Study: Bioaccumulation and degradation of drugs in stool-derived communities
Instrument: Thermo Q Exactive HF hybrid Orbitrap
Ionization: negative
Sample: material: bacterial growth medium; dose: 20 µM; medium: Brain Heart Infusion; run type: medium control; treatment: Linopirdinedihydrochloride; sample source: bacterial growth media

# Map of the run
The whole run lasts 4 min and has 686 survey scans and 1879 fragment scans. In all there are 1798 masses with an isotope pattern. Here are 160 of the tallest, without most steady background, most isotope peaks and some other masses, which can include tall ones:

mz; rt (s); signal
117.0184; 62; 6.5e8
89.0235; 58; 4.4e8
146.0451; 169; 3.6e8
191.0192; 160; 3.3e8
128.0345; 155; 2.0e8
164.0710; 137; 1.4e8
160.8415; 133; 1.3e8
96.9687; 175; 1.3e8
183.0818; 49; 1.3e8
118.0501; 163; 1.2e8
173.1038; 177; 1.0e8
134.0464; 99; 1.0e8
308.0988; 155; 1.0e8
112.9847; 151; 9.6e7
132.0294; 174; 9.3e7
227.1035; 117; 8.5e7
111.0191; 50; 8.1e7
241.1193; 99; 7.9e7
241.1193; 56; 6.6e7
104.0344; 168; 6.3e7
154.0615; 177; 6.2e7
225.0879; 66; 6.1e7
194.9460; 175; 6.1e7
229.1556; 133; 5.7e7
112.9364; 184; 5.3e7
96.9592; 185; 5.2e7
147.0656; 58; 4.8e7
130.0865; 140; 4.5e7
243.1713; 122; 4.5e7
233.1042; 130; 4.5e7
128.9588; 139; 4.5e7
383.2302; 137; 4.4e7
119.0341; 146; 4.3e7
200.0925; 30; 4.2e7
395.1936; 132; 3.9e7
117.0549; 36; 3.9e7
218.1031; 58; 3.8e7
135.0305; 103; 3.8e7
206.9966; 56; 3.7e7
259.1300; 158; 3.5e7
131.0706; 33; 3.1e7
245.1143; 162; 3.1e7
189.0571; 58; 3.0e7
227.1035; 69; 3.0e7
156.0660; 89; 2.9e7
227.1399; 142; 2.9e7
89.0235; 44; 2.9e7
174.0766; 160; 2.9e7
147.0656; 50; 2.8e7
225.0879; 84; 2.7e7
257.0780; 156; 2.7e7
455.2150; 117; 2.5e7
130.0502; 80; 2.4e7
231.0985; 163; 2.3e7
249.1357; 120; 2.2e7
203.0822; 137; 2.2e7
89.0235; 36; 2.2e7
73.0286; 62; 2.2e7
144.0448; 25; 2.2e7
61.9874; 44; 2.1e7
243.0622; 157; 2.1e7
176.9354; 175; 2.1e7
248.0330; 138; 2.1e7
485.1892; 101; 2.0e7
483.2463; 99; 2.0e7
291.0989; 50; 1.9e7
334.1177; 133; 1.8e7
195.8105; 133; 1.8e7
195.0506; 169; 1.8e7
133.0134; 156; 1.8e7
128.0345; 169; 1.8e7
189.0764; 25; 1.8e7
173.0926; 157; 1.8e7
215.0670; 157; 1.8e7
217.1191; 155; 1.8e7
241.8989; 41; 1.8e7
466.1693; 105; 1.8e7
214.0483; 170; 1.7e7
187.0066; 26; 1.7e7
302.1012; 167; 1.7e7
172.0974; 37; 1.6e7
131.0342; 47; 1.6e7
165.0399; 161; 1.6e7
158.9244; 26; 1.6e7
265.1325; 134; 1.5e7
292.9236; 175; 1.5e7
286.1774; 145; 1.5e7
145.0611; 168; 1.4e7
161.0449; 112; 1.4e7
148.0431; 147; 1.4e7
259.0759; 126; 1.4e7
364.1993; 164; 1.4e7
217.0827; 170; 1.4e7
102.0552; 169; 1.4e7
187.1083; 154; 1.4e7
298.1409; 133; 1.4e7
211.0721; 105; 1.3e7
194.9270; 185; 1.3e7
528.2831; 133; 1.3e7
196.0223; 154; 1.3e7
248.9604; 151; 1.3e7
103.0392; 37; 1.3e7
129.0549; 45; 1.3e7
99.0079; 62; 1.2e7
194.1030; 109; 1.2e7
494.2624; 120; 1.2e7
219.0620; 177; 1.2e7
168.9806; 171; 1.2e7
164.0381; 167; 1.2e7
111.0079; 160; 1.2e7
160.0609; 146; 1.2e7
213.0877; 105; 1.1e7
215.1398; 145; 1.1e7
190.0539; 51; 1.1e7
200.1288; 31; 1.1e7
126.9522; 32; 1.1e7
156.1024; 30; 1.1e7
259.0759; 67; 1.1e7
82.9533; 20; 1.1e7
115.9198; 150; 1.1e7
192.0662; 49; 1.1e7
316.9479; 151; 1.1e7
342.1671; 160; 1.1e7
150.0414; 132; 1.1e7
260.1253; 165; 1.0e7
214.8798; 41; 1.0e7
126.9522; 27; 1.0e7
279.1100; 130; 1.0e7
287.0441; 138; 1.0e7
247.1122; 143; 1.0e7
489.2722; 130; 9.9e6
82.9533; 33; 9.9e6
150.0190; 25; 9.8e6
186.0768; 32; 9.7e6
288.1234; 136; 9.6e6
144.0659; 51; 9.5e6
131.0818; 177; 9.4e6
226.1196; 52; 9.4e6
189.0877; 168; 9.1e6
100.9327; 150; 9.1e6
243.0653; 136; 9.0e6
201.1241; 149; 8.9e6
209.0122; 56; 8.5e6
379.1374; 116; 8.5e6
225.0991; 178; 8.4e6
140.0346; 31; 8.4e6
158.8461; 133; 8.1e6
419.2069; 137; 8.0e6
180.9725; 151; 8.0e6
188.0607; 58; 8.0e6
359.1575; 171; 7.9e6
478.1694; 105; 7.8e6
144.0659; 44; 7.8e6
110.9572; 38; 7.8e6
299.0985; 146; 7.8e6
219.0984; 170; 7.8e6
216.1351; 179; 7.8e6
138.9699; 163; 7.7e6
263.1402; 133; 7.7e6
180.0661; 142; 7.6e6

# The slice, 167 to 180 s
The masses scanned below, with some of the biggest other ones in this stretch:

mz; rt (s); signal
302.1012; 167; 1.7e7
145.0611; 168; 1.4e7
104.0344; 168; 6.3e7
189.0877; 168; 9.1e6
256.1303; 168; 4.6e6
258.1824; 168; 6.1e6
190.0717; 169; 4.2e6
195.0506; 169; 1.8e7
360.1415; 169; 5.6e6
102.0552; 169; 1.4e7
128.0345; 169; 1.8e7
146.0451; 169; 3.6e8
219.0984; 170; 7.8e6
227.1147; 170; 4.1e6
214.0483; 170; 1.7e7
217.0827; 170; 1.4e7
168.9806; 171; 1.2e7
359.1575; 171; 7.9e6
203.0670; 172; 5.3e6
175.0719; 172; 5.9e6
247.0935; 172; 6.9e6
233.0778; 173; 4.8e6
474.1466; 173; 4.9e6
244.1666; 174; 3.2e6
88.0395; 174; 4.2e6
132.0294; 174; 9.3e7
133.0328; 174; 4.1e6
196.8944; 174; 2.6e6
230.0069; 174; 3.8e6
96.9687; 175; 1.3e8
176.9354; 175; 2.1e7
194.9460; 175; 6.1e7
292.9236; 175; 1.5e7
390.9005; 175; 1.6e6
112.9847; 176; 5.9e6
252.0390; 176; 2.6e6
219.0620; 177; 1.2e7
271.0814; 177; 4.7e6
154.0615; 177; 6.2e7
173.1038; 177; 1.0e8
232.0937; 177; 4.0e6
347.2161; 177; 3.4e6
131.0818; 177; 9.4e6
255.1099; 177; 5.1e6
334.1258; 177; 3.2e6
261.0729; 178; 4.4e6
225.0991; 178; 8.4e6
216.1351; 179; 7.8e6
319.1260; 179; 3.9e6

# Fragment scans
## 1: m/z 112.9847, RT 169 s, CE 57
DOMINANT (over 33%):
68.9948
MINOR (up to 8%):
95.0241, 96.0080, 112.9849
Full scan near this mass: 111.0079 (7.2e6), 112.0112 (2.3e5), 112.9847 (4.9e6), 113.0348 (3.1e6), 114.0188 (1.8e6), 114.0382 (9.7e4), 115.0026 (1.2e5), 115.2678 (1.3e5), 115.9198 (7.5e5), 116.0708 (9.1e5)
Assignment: [M-H]- of C2HF3O2; best candidate, uncertain: Trifluoroacetic acid, O=C(O)C(F)(F)F. Confidence 0.60.
Possible structures for C2HF3O2 [M-H]- (probability):
- Trifluoroacetic acid, O=C(O)C(F)(F)F: 0.60
- not listed: 0.40
Peak formulas, by exact mass:
- 112.9849 C2F3O2- (precursor)
- 68.9948 CF3- (loss of CO2)

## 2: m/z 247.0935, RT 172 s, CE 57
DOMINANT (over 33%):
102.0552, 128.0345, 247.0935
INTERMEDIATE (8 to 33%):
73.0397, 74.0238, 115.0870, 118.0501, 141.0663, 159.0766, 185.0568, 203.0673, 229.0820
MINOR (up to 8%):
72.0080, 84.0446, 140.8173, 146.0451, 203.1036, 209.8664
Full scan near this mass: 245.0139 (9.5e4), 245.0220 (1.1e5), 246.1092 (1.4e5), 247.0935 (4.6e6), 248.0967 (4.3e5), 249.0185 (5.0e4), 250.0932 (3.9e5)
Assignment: [M-H]- of C9H16N2O6; a weak lead is Thr-Glu, CC(O)C(N)C(=O)NC(CCC(=O)O)C(=O)O or something close to it. Confidence 0.66.
Peak formulas, by exact mass:
- 247.0935 C9H15N2O6- (precursor)
- 229.0820 C9H13N2O5- (loss of H2O)
- 203.1036 C8H15N2O4- (loss of CO2)
- 203.0673 C7H11N2O5- (loss of C2H4O)
- 185.0568 C7H9N2O4- (loss of C2H6O2)
- 159.0766 C6H11N2O3- (loss of C3H4O3)
- 146.0451 C5H8NO4-
- 141.0663 C6H9N2O2-
- 128.0345 C5H6NO3-
- 118.0501 C4H8NO3-
- 115.0870 C5H11N2O-
- 102.0552 C4H8NO2-
- 84.0446 C4H6NO-
- 74.0238 C2H4NO2-
- 73.0397 C2H5N2O-
- 72.0080 C2H2NO2-

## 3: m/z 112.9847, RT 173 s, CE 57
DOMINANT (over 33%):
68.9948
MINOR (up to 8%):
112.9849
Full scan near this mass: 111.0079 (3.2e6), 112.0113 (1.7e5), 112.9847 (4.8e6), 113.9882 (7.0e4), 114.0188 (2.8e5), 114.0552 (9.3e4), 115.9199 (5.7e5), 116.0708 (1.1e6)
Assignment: C2F3O2-; most likely C2HF3O2 as [M-H]-. No structure assigned. A better scan would help confirm this. Confidence 0.90.
Possible structures for C2HF3O2 [M-H]- (probability):
- Trifluoroacetic acid, O=C(O)C(F)(F)F: 0.43
- 2,2-difluoro-2-hydroxyacetyl fluoride, O=C(F)C(O)(F)F: 0.04
- not listed: 0.53
Peak formulas, by exact mass:
- 112.9849 C2F3O2- (precursor)
- 68.9948 CF3- (loss of CO2)

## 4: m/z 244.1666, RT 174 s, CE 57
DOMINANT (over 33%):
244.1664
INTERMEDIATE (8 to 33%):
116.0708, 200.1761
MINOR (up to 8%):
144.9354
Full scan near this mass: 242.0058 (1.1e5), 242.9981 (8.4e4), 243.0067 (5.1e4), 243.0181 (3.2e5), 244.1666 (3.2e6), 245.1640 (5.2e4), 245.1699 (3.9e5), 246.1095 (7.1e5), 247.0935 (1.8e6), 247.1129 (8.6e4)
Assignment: [M-H]- of C11H23N3O3; a weak lead is Lysylvaline, CC(C)C(NC(=O)C(N)CCCCN)C(=O)O or something close to it. Confidence 0.51.
Peak formulas, by exact mass:
- 244.1664 C11H22N3O3- (precursor)
- 200.1761 C10H22N3O- (loss of CO2)
- 116.0708 C5H10NO2-

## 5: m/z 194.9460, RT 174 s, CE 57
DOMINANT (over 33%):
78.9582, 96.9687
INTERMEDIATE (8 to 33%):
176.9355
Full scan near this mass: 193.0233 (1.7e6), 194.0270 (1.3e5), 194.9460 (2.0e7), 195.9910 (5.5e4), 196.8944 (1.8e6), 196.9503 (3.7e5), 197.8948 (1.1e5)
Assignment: Likely inorganic or metal-containing ion. Confidence 0.80.

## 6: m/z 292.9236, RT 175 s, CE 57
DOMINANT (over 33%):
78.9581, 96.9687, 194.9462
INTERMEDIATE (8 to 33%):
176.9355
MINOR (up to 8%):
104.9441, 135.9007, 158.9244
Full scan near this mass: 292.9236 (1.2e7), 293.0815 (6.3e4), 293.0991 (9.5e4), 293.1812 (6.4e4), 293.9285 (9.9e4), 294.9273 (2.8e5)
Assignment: Likely inorganic or metal-containing ion. Confidence 0.80.

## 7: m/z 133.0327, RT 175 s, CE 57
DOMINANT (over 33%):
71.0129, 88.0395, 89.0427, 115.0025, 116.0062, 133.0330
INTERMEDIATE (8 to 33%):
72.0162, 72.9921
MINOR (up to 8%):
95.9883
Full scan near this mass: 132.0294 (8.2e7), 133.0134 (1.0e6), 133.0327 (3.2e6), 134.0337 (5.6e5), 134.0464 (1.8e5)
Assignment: Ion formula C4H6NO4-; adduct and structure open. The selected precursor is its M+1 isotope peak.

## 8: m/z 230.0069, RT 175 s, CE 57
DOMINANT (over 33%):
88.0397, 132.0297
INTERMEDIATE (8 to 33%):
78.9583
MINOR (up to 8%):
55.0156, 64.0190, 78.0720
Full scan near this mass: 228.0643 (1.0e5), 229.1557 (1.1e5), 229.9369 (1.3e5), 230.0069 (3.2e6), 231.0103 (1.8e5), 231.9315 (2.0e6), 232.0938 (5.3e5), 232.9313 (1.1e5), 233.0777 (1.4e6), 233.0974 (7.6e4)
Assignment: C4H9NO8P-; most likely C4H10NO8P as [M-H]-. No structure assigned. Confidence 0.86. Class: Carboxylic acids and derivatives.
Possible structures for C4H10NO8P [M-H]- (probability):
- 2-amino-3,4-dihydroxy-4-phosphonooxybutanoic acid, NC(C(=O)O)C(O)C(O)OP(=O)(O)O: 0.28
- NC(CC(O)(O)OP(=O)(O)O)C(=O)O (in silico): 0.08
- not listed: 0.64
Peak formulas, by exact mass:
- 132.0297 C4H6NO4- (loss of H3PO4)
- 88.0397 C3H6NO2-
- 78.9583 O3P-
- 64.0190 C4H2N-

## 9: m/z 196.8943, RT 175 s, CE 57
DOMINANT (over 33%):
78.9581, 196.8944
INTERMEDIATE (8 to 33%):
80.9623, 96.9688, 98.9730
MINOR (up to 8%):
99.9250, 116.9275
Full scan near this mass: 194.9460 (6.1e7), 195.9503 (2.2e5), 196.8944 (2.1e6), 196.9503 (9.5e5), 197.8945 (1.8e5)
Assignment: Likely inorganic or metal-containing ion. Confidence 0.80.

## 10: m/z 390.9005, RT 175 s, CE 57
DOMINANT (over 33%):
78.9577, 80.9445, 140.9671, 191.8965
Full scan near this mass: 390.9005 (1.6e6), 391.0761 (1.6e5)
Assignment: Likely inorganic or metal-containing ion. Confidence 0.65.

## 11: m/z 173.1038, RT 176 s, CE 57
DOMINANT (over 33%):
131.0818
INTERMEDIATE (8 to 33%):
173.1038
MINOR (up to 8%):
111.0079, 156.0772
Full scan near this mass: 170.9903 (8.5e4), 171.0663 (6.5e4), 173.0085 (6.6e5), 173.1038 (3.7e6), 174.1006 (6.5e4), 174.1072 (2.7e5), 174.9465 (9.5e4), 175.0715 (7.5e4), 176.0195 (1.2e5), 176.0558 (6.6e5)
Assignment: C6H14N4O2, seen as [M-H]-; assigned to Arginine, NC(N)=NCCCC(N)C(=O)O. Confidence 0.92. Class: Carboxylic acids and derivatives.
Possible structures for C6H14N4O2 [M-H]- (probability):
- Arginine, NC(N)=NCCCC(N)C(=O)O: 0.92
- not listed: 0.08
Peak formulas, by exact mass:
- 173.1038 C6H13N4O2- (precursor)
- 131.0818 C5H11N2O2- (loss of CH2N2)

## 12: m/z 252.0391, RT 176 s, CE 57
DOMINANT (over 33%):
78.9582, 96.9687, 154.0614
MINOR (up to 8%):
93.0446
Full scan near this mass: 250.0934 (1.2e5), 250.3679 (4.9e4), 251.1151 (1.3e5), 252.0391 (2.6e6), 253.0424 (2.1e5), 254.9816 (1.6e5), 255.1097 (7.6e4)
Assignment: Ion formula probably C6H11N3O6P-. Confidence 0.82.
Peak formulas, by exact mass:
- 154.0614 C6H8N3O2- (loss of H3PO4)
- 96.9687 H2O4P-
- 93.0446 C5H5N2-
- 78.9582 O3P-

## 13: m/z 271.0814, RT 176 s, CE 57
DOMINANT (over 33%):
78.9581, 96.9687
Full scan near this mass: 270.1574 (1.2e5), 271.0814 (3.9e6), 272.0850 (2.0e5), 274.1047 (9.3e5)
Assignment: Ranked ion formulas (unconfirmed): C6H16N4O6P- 0.10.

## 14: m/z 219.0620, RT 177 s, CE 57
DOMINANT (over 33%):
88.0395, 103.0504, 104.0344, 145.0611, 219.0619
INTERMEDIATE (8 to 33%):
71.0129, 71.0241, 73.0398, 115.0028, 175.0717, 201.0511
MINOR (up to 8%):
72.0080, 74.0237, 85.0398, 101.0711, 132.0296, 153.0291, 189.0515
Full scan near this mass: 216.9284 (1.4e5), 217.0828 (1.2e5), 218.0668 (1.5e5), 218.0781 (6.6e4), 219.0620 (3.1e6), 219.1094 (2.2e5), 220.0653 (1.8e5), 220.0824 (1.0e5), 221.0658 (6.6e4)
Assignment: [M-H]- of C7H12N2O6; a weak lead is H-ser-asp-oh, NC(CO)C(=O)NC(CC(=O)O)C(=O)O or something close to it. Confidence 0.63. Class: Carboxylic acids and derivatives.
Peak formulas, by exact mass:
- 219.0619 C7H11N2O6- (precursor)
- 201.0511 C7H9N2O5- (loss of H2O)
- 189.0515 C6H9N2O5- (loss of CH2O)
- 175.0717 C6H11N2O4- (loss of CO2)
- 145.0611 C5H9N2O3- (loss of C2H2O3)
- 132.0296 C4H6NO4- (loss of C3H5NO2)
- 115.0028 C4H3O4-
- 104.0344 C3H6NO3-
- 103.0504 C3H7N2O2-
- 101.0711 C4H9N2O-
- 88.0395 C3H6NO2-
- 85.0398 C3H5N2O-
- 74.0237 C2H4NO2-
- 73.0398 C2H5N2O-
- 72.0080 C2H2NO2-
- 71.0241 C2H3N2O-
- 71.0129 C3H3O2-

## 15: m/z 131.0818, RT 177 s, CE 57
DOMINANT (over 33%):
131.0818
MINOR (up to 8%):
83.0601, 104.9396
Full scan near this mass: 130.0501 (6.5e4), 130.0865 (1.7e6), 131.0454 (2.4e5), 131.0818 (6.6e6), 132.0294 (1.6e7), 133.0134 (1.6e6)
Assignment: Elutes with scan 11, which has this ion among its fragments, so it may be a piece formed before the scan. Going by this scan only: C5H11N2O2-; most likely C5H12N2O2 as [M-H]-. No structure assigned. A better scan would help confirm this. Confidence 0.73.
Possible structures for C5H12N2O2 [M-H]- (probability):
- Ornithine, NCCCC(N)C(=O)O: 0.29
- not listed: 0.71
Peak formulas, by exact mass:
- 131.0818 C5H11N2O2- (precursor)
- 83.0601 C4H7N2- (loss of CH4O2)

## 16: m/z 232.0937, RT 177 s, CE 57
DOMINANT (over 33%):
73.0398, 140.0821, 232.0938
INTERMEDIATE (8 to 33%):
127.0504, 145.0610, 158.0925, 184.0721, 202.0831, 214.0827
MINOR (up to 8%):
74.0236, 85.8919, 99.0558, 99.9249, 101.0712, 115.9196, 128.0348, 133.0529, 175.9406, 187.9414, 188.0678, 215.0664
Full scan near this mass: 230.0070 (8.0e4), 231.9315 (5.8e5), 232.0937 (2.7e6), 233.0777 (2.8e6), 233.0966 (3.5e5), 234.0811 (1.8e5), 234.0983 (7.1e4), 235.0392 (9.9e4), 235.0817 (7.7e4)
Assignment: [M-H]- of C8H15N3O5; a weak lead is Ser-Gln, NC(=O)CCC(NC(=O)C(N)CO)C(=O)O or something close to it. Confidence 0.70.
Peak formulas, by exact mass:
- 232.0938 C8H14N3O5- (precursor)
- 215.0664 C8H11N2O5- (loss of NH3)
- 214.0827 C8H12N3O4- (loss of H2O)
- 202.0831 C7H12N3O4- (loss of CH2O)
- 184.0721 C7H10N3O3- (loss of CH4O2)
- 158.0925 C6H12N3O2- (loss of C2H2O3)
- 145.0610 C5H9N2O3- (loss of C3H5NO2)
- 140.0821 C6H10N3O- (loss of C2H4O4)
- 128.0348 C5H6NO3-
- 127.0504 C5H7N2O2-
- 101.0712 C4H9N2O-
- 99.0558 C4H7N2O-
- 74.0236 C2H4NO2-
- 73.0398 C2H5N2O-

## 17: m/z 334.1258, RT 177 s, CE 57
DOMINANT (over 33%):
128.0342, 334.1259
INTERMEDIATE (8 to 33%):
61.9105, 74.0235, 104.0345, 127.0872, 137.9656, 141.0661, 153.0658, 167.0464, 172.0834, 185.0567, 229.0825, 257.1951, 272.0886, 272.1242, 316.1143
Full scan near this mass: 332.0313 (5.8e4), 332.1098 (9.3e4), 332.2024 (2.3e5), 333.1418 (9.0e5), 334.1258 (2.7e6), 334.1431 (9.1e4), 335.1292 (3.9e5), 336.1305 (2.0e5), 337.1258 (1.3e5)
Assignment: [M-H]- of C12H21N3O8; a weak lead is Thr-Glu-Ser, CC(O)C(N)C(=O)NC(CCC(=O)O)C(=O)NC(CO)C(=O)O or something close to it. Confidence 0.57. Class: Polypeptides.
Peak formulas, by exact mass:
- 334.1259 C12H20N3O8- (precursor)
- 316.1143 C12H18N3O7- (loss of H2O)
- 272.1242 C11H18N3O5- (loss of CH2O3)
- 272.0886 C10H14N3O6- (loss of C2H6O2)
- 229.0825 C9H13N2O5-
- 185.0567 C7H9N2O4-
- 167.0464 C7H7N2O3-
- 153.0658 C7H9N2O2-
- 141.0661 C6H9N2O2-
- 128.0342 C5H6NO3-
- 127.0872 C6H11N2O-
- 104.0345 C3H6NO3-
- 74.0235 C2H4NO2-

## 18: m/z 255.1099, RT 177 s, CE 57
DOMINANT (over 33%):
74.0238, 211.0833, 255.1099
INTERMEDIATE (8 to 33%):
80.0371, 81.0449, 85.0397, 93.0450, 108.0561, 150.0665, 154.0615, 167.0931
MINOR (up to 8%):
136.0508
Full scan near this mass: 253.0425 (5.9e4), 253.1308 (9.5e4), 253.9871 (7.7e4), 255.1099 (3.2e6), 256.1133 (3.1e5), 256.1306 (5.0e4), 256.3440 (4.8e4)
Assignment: Likely Histidylthreonine, CC(O)C(NC(=O)C(N)Cc1c[nH]cn1)C(=O)O or a close isomer (C10H16N4O4, [M-H]-). Confidence 0.71.
Peak formulas, by exact mass:
- 255.1099 C10H15N4O4- (precursor)
- 211.0833 C8H11N4O3- (loss of C2H4O)
- 167.0931 C7H11N4O- (loss of C3H4O3)
- 154.0615 C6H8N3O2-
- 150.0665 C7H8N3O-
- 108.0561 C5H6N3-
- 93.0450 C5H5N2-
- 85.0397 C3H5N2O-
- 81.0449 C4H5N2-
- 74.0238 C2H4NO2-

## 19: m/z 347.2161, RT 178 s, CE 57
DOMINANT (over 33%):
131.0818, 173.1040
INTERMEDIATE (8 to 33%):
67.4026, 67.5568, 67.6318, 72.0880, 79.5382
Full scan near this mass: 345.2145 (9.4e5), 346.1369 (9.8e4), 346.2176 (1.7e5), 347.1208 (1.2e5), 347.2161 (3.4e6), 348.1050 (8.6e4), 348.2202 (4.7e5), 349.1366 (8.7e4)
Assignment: Elutes with scan 11, and the two masses fit one molecule, C6H14N4O2, as [M-H]- there and [2M-H]- here. That would make the ion C12H27N8O4-.
Peak formulas, by exact mass:
- 173.1040 C6H13N4O2-
- 131.0818 C5H11N2O2-

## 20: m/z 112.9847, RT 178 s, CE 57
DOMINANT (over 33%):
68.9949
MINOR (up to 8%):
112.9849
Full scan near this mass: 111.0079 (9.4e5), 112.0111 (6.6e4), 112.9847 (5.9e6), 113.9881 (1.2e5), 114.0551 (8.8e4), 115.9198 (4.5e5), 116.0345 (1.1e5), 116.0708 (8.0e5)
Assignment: [M-H]- of C2HF3O2, probably Trifluoroacetic acid, O=C(O)C(F)(F)F. A better scan would help confirm this. Confidence 0.76.
Possible structures for C2HF3O2 [M-H]- (probability):
- Trifluoroacetic acid, O=C(O)C(F)(F)F: 0.76
- not listed: 0.24
Peak formulas, by exact mass:
- 112.9849 C2F3O2- (precursor)
- 68.9949 CF3- (loss of CO2)

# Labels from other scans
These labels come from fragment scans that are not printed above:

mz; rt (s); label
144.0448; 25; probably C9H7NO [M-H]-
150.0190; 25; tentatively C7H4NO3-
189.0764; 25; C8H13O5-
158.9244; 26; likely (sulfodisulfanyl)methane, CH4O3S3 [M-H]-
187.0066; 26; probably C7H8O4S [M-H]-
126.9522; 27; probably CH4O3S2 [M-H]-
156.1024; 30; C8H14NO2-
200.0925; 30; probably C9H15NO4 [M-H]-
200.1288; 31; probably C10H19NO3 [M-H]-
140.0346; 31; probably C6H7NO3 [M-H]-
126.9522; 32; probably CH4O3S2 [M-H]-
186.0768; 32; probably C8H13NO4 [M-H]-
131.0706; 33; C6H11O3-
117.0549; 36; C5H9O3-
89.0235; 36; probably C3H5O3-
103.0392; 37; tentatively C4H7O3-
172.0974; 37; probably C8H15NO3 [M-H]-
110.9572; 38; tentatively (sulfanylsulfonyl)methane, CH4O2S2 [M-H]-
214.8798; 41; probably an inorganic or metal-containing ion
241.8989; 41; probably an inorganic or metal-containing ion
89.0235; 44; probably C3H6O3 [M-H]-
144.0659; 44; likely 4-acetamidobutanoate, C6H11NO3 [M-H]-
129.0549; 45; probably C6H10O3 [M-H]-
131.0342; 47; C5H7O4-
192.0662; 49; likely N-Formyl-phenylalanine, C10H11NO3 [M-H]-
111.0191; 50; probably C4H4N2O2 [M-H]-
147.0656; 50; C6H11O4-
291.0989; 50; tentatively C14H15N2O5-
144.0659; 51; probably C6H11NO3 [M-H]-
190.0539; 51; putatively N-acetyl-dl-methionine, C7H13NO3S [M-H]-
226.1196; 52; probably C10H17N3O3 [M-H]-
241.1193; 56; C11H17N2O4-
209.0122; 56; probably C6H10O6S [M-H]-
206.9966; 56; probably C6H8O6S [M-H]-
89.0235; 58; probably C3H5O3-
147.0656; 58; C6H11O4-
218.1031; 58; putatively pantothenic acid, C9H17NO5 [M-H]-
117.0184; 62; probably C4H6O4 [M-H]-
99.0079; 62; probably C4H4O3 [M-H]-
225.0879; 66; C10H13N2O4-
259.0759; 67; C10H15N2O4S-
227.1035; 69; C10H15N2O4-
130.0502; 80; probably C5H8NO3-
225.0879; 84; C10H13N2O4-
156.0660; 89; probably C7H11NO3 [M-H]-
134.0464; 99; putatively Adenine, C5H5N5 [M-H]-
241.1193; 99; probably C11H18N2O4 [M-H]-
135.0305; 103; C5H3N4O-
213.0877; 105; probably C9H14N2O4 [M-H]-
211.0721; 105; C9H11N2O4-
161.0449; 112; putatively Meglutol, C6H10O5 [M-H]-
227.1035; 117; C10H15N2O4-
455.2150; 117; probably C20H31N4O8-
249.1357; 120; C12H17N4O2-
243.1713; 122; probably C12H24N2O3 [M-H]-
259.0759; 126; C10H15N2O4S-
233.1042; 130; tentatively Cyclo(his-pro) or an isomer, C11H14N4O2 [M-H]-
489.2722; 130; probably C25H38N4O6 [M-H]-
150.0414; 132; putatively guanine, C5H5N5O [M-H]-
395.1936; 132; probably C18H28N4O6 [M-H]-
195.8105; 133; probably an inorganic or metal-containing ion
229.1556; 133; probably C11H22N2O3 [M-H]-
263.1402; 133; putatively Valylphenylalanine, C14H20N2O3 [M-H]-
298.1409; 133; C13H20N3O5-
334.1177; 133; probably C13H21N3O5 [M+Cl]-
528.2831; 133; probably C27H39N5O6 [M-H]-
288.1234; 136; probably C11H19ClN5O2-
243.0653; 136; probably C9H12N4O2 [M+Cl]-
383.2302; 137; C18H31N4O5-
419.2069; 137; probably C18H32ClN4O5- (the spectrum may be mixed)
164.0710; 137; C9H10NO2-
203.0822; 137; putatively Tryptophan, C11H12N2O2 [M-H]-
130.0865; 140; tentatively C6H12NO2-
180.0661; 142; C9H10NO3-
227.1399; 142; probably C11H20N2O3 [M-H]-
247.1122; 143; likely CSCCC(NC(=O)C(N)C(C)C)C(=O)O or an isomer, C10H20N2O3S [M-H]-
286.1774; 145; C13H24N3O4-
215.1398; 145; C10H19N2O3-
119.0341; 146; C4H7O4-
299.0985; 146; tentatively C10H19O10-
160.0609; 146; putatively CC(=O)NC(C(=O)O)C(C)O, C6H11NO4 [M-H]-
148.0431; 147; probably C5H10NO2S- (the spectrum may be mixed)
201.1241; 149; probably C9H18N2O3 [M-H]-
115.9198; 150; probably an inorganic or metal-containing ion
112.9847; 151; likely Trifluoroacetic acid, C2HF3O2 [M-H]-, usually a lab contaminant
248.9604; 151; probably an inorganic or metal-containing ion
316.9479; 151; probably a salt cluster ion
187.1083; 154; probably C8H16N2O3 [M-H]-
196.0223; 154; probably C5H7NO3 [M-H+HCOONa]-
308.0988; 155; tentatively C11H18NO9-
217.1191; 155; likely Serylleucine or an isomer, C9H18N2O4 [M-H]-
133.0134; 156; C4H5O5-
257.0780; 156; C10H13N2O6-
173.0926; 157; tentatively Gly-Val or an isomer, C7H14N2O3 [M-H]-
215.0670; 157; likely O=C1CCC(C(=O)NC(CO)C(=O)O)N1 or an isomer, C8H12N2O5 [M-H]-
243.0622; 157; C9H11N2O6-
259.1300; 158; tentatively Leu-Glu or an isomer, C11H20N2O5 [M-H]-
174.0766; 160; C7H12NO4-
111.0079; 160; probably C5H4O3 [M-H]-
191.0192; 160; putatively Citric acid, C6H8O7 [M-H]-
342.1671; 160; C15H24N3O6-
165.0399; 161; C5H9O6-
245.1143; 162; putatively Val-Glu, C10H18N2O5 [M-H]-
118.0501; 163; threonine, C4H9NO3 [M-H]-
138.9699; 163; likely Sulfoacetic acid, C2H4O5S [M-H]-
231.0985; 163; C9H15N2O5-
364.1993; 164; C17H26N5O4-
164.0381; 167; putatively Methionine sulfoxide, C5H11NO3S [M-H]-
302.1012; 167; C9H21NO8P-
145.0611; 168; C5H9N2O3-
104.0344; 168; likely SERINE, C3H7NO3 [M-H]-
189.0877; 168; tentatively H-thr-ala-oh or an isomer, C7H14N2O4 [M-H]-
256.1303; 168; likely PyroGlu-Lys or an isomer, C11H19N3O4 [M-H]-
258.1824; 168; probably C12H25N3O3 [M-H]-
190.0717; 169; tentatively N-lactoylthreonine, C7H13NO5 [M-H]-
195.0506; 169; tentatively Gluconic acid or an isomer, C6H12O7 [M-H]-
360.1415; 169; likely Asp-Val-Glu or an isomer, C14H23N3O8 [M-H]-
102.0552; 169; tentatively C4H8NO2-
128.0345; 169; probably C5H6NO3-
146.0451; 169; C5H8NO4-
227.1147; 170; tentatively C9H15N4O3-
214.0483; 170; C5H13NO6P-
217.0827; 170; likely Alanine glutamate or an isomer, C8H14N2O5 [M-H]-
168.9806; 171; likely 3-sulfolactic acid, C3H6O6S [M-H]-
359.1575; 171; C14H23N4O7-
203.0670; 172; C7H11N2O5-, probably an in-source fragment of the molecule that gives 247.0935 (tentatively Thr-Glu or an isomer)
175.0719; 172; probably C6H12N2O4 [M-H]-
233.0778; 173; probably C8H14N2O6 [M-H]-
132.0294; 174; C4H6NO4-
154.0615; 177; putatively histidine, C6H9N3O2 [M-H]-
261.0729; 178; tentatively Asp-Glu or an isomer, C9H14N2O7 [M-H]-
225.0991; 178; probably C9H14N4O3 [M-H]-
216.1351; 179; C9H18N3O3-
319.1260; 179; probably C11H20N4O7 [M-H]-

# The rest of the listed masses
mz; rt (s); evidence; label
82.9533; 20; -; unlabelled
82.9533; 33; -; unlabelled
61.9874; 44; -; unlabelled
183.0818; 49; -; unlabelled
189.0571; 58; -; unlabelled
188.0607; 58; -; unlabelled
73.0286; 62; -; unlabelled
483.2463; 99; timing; probably [2M-H]- of the molecule that gives 241.1193 (C11H18N2O4)
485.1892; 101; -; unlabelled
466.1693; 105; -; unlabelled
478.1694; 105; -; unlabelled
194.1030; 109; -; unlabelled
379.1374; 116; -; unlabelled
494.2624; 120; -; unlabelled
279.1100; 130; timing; probably [M+HCOO]- of the molecule that gives 233.1042 (tentatively Cyclo(his-pro) or an isomer)
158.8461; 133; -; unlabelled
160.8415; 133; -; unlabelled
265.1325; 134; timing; probably [M+Cl]- of the molecule that gives 229.1556 (C11H22N2O3)
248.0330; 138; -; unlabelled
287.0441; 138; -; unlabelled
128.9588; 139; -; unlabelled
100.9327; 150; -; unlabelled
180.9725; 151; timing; probably [M-H+HCOONa]- of the molecule that gives 112.9847 (likely Trifluoroacetic acid), usually a lab contaminant
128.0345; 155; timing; probably [M-H]- of the molecule that gives 196.0223 (C5H7NO3)
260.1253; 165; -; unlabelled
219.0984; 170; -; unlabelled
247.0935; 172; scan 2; tentatively Thr-Glu or an isomer, C9H16N2O6 [M-H]-
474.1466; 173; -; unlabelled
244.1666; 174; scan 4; tentatively Lysylvaline or an isomer, C11H23N3O3 [M-H]-
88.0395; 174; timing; probably an in-source fragment of the molecule that gives 230.0069 (C4H10NO8P)
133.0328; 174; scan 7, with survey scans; probably an isotope peak of 132.0294
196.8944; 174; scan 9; probably an inorganic or metal-containing ion
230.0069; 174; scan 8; probably C4H10NO8P [M-H]-
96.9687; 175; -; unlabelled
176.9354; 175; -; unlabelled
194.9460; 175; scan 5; probably an inorganic or metal-containing ion
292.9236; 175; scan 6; probably an inorganic or metal-containing ion
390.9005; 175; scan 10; probably an inorganic or metal-containing ion
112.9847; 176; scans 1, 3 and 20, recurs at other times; likely Trifluoroacetic acid, C2HF3O2 [M-H]-, usually a lab contaminant (perhaps background, or a peak's tail)
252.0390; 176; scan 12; tentatively C6H11N3O6P-
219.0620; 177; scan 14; tentatively H-ser-asp-oh or an isomer, C7H12N2O6 [M-H]-
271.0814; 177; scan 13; unlabelled
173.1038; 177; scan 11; Arginine, C6H14N4O2 [M-H]-
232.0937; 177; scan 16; tentatively Ser-Gln or an isomer, C8H15N3O5 [M-H]-
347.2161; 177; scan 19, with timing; probably [2M-H]- of the molecule that gives 173.1038 (Arginine)
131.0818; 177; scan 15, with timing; C5H11N2O2-, probably an in-source fragment of the molecule that gives 173.1038 (Arginine)
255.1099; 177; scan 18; likely Histidylthreonine or an isomer, C10H16N4O4 [M-H]-
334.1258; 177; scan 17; tentatively Thr-Glu-Ser or an isomer, C12H21N3O8 [M-H]-
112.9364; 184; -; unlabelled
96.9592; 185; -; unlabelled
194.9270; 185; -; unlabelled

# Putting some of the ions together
- At 99 s, 2 masses probably come from one molecule, C11H18N2O4: 241.1193 [M-H]- and 483.2463 [2M-H]-.
- At 130 s, 2 masses probably come from one molecule, tentatively Cyclo(his-pro) or an isomer (C11H14N4O2): 233.1042 [M-H]- and 279.1100 [M+HCOO]-.
- At 133 s, 2 masses probably come from one molecule, C11H22N2O3: 229.1556 [M-H]- and 265.1325 [M+Cl]-.
- At 151 s, 2 masses probably come from one molecule, likely Trifluoroacetic acid (C2HF3O2), usually a lab contaminant: 112.9847 [M-H]- and 180.9725 [M-H+HCOONa]-.
- At 154 s, 2 masses probably come from one molecule, C5H7NO3: 196.0223 [M-H+HCOONa]- and 128.0345 [M-H]-.
- At 172 s, 2 masses probably come from one molecule, tentatively Thr-Glu or an isomer (C9H16N2O6): 247.0935 [M-H]- and 203.0670 fragment.
- At 174 s, 2 masses probably come from one molecule, C4H10NO8P: 230.0069 [M-H]- and 88.0395 fragment.
- At 177 s, 3 masses probably come from one molecule, Arginine (C6H14N4O2): 173.1038 [M-H]-, 347.2161 [2M-H]- and 131.0818 fragment.